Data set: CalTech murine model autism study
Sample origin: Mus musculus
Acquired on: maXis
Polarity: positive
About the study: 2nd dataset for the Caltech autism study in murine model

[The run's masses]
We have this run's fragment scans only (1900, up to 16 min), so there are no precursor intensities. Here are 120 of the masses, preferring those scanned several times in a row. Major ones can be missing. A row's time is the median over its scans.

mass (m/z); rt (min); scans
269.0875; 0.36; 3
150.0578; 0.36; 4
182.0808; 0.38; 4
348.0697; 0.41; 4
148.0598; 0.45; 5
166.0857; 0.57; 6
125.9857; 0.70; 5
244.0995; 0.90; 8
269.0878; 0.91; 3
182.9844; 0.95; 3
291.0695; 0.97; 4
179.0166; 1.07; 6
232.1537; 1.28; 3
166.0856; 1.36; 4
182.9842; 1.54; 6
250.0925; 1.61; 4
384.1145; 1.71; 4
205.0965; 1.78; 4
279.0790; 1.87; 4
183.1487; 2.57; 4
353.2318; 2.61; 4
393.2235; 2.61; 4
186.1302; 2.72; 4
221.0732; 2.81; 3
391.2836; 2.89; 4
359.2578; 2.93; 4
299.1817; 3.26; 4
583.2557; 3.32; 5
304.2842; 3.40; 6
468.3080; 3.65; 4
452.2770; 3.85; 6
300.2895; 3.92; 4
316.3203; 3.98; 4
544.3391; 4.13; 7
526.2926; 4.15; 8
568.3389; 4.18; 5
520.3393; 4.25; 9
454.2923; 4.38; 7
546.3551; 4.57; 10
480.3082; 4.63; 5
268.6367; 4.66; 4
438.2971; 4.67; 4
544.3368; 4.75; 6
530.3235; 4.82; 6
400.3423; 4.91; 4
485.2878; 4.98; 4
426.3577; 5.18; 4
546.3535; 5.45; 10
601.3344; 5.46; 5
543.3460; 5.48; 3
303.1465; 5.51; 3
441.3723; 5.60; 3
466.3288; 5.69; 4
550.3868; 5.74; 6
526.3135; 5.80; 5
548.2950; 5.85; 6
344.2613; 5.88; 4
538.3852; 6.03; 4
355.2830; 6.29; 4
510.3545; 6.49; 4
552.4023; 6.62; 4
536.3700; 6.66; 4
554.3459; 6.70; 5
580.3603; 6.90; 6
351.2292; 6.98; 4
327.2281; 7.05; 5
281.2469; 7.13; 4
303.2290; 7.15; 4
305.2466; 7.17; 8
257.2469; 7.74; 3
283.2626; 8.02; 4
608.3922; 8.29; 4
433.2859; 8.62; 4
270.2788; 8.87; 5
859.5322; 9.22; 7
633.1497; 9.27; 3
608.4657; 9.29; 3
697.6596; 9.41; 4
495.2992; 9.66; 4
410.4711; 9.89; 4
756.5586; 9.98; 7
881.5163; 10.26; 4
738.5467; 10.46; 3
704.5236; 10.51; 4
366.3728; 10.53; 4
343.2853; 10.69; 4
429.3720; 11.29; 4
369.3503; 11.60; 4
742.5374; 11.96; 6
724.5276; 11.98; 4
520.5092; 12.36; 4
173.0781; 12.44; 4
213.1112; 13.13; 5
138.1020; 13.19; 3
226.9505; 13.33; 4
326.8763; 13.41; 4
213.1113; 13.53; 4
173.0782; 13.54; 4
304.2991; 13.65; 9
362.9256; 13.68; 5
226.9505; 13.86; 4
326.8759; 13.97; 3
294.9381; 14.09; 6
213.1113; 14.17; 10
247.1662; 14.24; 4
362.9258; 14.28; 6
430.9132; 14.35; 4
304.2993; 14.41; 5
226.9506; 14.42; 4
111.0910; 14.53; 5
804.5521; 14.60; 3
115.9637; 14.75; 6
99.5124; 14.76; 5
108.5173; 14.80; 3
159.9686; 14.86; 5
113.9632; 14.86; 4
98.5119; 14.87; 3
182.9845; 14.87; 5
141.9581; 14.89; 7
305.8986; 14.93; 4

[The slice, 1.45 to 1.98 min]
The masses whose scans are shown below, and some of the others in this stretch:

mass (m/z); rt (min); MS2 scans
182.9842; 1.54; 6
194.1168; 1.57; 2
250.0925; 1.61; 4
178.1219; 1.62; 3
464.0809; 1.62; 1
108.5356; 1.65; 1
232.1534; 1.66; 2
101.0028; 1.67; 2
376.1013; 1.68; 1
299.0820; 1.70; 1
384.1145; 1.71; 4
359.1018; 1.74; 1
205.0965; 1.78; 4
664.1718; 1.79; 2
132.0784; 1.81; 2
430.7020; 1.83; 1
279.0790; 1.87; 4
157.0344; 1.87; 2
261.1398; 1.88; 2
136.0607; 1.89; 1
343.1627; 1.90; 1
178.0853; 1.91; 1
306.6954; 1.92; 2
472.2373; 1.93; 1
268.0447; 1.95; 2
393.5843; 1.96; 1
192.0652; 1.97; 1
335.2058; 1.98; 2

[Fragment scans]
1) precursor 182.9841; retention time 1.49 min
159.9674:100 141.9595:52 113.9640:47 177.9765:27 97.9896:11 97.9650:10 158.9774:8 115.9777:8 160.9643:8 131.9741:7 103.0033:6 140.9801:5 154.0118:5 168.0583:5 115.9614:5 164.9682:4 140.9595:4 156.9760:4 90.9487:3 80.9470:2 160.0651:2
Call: Reads as inorganic or metal-containing ion.

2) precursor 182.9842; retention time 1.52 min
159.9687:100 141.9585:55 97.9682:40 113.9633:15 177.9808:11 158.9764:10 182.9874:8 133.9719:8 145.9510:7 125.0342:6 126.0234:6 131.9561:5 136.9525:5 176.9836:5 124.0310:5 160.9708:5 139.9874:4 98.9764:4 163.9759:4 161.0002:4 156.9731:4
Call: Reads as inorganic or metal-containing ion.

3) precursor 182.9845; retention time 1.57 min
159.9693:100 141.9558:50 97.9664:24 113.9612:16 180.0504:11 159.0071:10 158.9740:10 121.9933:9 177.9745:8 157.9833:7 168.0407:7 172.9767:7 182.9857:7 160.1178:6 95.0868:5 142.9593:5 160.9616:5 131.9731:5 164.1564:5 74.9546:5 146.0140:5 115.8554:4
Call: Reads as inorganic or metal-containing ion.

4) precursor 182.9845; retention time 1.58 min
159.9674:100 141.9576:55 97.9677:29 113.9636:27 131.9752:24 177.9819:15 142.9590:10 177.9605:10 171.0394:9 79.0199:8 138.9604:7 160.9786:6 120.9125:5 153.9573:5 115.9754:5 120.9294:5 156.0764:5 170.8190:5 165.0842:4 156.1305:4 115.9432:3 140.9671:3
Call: Reads as inorganic or metal-containing ion.

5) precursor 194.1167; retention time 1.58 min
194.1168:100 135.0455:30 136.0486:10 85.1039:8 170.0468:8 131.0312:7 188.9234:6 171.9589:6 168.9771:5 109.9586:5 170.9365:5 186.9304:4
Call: Tentative composition C11H16NO2+.

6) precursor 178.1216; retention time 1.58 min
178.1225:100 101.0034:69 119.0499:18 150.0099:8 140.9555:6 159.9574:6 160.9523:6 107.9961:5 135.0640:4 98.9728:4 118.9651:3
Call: Tentative composition C11H16NO+. This scan alone may not settle the call.

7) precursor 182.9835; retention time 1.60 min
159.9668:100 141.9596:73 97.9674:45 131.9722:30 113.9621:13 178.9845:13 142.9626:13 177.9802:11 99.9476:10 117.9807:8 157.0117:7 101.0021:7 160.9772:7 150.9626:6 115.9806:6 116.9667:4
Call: Reads as inorganic or metal-containing ion.

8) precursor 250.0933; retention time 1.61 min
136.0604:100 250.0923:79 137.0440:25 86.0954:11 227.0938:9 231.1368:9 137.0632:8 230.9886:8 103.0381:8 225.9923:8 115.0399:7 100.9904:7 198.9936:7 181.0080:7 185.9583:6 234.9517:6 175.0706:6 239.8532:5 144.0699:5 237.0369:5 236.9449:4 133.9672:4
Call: C10H12N5O3+; most likely C10H11N5O3 as [M+H]+. No structure assigned.
Annotated peaks:
250.0923 = C10H12N5O3+ precursor
136.0604 = C5H6N5+
115.0399 = C5H7O3+
103.0381 = C4H7O3+

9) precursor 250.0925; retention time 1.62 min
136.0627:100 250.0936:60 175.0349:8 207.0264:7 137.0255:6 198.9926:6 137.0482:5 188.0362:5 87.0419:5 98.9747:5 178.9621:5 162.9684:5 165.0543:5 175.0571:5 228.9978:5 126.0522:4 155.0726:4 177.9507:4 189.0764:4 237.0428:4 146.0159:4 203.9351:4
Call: C10H12N5O3+; most likely C10H11N5O3 as [M+H]+. No structure assigned. This scan alone may not settle the call.
Annotated peaks:
250.0936 = C10H12N5O3+ precursor
136.0627 = C7H8N2O+•
Chance of each structure for C10H11N5O3 [M+H]+:
Nc1ncnc2c1ncn2C1OC(CO)C2OC21 (0.04)
Nc1ncnc2c1ncn2C1OC(CO)C1C=O (0.03)
2-(6-aminopurin-9-yl)-5-methylideneoxolane-3,4-diol, C=C1OC(n2cnc3c(N)ncnc32)C(O)C1O (0.03)
none of these (0.90)

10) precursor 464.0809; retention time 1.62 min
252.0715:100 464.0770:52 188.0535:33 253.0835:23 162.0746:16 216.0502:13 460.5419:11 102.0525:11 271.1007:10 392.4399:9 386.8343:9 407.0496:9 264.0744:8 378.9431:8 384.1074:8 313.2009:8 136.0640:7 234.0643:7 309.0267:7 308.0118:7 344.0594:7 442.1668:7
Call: Best structure, with high confidence: N(6)-(1,2-dicarboxyethyl)-AMP, O=C(O)CC(Nc1ncnc2c1ncn2C1OC(COP(=O)(O)O)C(O)C1O)C(=O)O (C14H18N5O11P, [M+H]+).
Annotated peaks:
464.0770 = C14H19N5O11P+ precursor
407.0496 = C13H16N2O11P+ loss of CH3N3
309.0267 = C12H10N2O6P+
264.0744 = C8H15N3O5P+
Chance of each structure for C14H18N5O11P [M+H]+:
N(6)-(1,2-dicarboxyethyl)-AMP, O=C(O)CC(Nc1ncnc2c1ncn2C1OC(COP(=O)(O)O)C(O)C1O)C(=O)O (0.98)
none of these (0.02)

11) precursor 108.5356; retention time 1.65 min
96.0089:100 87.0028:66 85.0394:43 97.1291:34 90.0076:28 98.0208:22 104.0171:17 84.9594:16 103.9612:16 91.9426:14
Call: No annotation.

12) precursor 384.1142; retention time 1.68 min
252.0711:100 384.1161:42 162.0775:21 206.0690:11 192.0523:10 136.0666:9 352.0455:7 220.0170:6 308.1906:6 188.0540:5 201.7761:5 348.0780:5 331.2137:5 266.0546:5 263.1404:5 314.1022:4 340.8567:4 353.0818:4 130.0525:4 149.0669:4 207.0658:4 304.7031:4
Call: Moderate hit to S-N6-succinyladenosine, O=C(O)CC(Nc1ncnc2c1ncn2C1OC(CO)C(O)C1O)C(=O)O; C14H17N5O8 as [M+H]+. The formula is firmer than the structure.
Annotated peaks:
384.1161 = C14H18N5O8+ precursor
206.0690 = C10H10N2O3+•
188.0540 = C7H10NO5+
162.0775 = C7H8N5+

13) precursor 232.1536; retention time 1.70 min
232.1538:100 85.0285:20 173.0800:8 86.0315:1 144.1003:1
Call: Ion formula C11H22NO4+; adduct and structure open.
Annotated peaks:
232.1538 = C11H22NO4+ precursor
173.0800 = C8H13O4+ loss of C3H9N
85.0285 = C4H5O2+

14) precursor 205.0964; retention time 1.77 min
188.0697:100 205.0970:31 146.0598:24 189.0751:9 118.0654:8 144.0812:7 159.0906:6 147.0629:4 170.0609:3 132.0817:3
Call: Level 2: Tryptophan | C11H12N2O2 | [M+H]+ | NC(Cc1c[nH]c2ccccc12)C(=O)O The isomer O=C(O)CNCc1c[nH]c2ccccc12 fits about as well.
Annotated peaks:
205.0970 = C11H13N2O2+ precursor
188.0697 = C11H10NO2+ loss of NH3
170.0609 = C11H8NO+ loss of H2O + NH3
159.0906 = C10H11N2+ loss of CH2O2
146.0598 = C9H8NO+ loss of C2H5NO
144.0812 = C10H10N+ loss of CH3NO2
132.0817 = C9H10N+ loss of C2H3NO2
118.0654 = C8H8N+ loss of C3H5NO2

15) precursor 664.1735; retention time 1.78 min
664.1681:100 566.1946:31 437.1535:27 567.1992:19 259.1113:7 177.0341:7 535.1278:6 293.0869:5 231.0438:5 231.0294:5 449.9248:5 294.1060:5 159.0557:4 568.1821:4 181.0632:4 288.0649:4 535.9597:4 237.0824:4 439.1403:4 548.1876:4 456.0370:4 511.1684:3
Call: Losses from the precursor: H3PO4 to 566.1946, C5H7NO3 to 535.1278.

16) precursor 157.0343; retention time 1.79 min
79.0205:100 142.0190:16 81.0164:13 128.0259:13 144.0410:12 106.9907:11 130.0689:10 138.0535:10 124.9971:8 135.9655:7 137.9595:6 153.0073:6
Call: Ion formula C4H13O2S2+; adduct and structure open. This scan alone may not settle the call.
Annotated peaks:
79.0205 = C2H7OS+ loss of C2H6OS

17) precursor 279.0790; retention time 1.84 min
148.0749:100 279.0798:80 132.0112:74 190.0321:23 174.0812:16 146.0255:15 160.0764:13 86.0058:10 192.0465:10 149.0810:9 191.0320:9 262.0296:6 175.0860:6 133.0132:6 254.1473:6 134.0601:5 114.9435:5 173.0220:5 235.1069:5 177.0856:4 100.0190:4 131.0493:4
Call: [M+H]+ of C13H14N2O3S; best candidate, uncertain: O=C(O)C1CSC(Cc2c[nH]c3ccc(O)cc23)N1.
Annotated peaks:
279.0798 = C13H15N2O3S+ precursor
235.1069 = C12H15N2O3+ loss of CS
192.0465 = C10H10NOS+ loss of C3H5NO2
190.0321 = C10H8NOS+ loss of C3H7NO2
160.0764 = C10H10NO+
148.0749 = C9H10NO+
134.0601 = C8H8NO+
132.0112 = C4H6NO2S+
131.0493 = C9H7O+
86.0058 = C3H4NS+
Chance of each structure for C13H14N2O3S [M+H]+:
O=C(O)C1CSC(Cc2c[nH]c3ccc(O)cc23)N1 (0.66)
none of these (0.34)

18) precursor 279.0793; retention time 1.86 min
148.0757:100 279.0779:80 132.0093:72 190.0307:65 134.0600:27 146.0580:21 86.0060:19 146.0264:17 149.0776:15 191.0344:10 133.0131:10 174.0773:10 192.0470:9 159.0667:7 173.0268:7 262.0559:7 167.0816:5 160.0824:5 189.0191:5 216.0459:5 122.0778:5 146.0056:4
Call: [M+H]+ of C13H14N2O3S; best candidate, uncertain: O=C(O)C1CSC(Cc2c[nH]c3ccc(O)cc23)N1.
Annotated peaks:
279.0779 = C13H15N2O3S+ precursor
216.0459 = C12H10NOS+ loss of CH5NO2
192.0470 = C10H10NOS+ loss of C3H5NO2
190.0307 = C10H8NOS+ loss of C3H7NO2
173.0268 = C7H9O3S+
167.0816 = C8H11N2O2+
148.0757 = C9H10NO+
146.0264 = C5H8NO2S+
134.0600 = C8H8NO+
86.0060 = C3H4NS+
Chance of each structure for C13H14N2O3S [M+H]+:
O=C(O)C1CSC(Cc2c[nH]c3ccc(O)cc23)N1 (0.66)
none of these (0.34)

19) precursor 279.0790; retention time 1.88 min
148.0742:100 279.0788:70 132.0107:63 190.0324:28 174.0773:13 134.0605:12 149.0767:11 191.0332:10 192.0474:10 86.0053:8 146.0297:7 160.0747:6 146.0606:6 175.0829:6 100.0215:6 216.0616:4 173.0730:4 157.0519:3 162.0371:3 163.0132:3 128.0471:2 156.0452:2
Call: [M+H]+ of C13H14N2O3S; best candidate, uncertain: O=C(O)C1CSC(Cc2c[nH]c3ccc(O)cc23)N1. Class: Carboxylic acids and derivatives.
Annotated peaks:
279.0788 = C13H15N2O3S+ precursor
192.0474 = C10H10NOS+ loss of C3H5NO2
190.0324 = C10H8NOS+ loss of C3H7NO2
174.0773 = C10H10N2O+•
160.0747 = C10H10NO+
148.0742 = C9H10NO+
146.0606 = C9H8NO+
134.0605 = C8H8NO+
132.0107 = C4H6NO2S+
100.0215 = C4H6NS+
86.0053 = C3H4NS+
Chance of each structure for C13H14N2O3S [M+H]+:
O=C(O)C1CSC(Cc2c[nH]c3ccc(O)cc23)N1 (0.67)
none of these (0.33)

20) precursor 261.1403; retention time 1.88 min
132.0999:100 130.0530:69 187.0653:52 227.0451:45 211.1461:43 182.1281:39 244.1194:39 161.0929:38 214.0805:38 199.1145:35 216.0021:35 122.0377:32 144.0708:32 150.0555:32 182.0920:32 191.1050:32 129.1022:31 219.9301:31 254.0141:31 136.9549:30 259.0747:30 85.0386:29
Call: No annotation.

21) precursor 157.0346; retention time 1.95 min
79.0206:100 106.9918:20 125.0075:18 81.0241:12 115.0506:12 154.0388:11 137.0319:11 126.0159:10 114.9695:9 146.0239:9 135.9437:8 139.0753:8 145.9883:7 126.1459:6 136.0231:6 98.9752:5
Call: Ion formula C4H13O2S2+; adduct and structure open. This scan alone may not settle the call.
Annotated peaks:
125.0075 = C3H9OS2+ loss of CH4O
79.0206 = C2H7OS+ loss of C2H6OS

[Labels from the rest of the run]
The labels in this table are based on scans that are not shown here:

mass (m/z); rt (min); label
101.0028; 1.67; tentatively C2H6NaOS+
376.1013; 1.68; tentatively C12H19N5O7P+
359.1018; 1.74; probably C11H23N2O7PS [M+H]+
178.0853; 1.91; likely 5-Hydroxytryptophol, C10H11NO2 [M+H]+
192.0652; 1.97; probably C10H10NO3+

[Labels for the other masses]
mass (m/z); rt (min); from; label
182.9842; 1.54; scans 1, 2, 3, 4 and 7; probably an inorganic or metal-containing ion
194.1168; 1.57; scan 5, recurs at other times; tentatively C11H16NO2+ (perhaps background, or a peak's tail)
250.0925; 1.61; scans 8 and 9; probably C10H11N5O3 [M+H]+
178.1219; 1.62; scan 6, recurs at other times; tentatively C11H16NO+ (perhaps background, or a peak's tail)
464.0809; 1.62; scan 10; N(6)-(1,2-dicarboxyethyl)-AMP, C14H18N5O11P [M+H]+
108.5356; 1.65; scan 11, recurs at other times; not assigned (perhaps background, or a peak's tail)
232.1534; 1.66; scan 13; C11H22NO4+
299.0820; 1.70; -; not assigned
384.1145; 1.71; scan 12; tentatively S-N6-succinyladenosine or an isomer, C14H17N5O8 [M+H]+
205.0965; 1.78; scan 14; putatively Tryptophan or an isomer, C11H12N2O2 [M+H]+
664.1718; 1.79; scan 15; not assigned
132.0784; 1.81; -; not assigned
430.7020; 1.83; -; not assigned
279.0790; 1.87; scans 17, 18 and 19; tentatively O=C(O)C1CSC(Cc2c[nH]c3ccc(O)cc23)N1, C13H14N2O3S [M+H]+
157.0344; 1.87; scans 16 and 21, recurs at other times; probably C4H13O2S2+ (perhaps background, or a peak's tail)
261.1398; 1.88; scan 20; not assigned
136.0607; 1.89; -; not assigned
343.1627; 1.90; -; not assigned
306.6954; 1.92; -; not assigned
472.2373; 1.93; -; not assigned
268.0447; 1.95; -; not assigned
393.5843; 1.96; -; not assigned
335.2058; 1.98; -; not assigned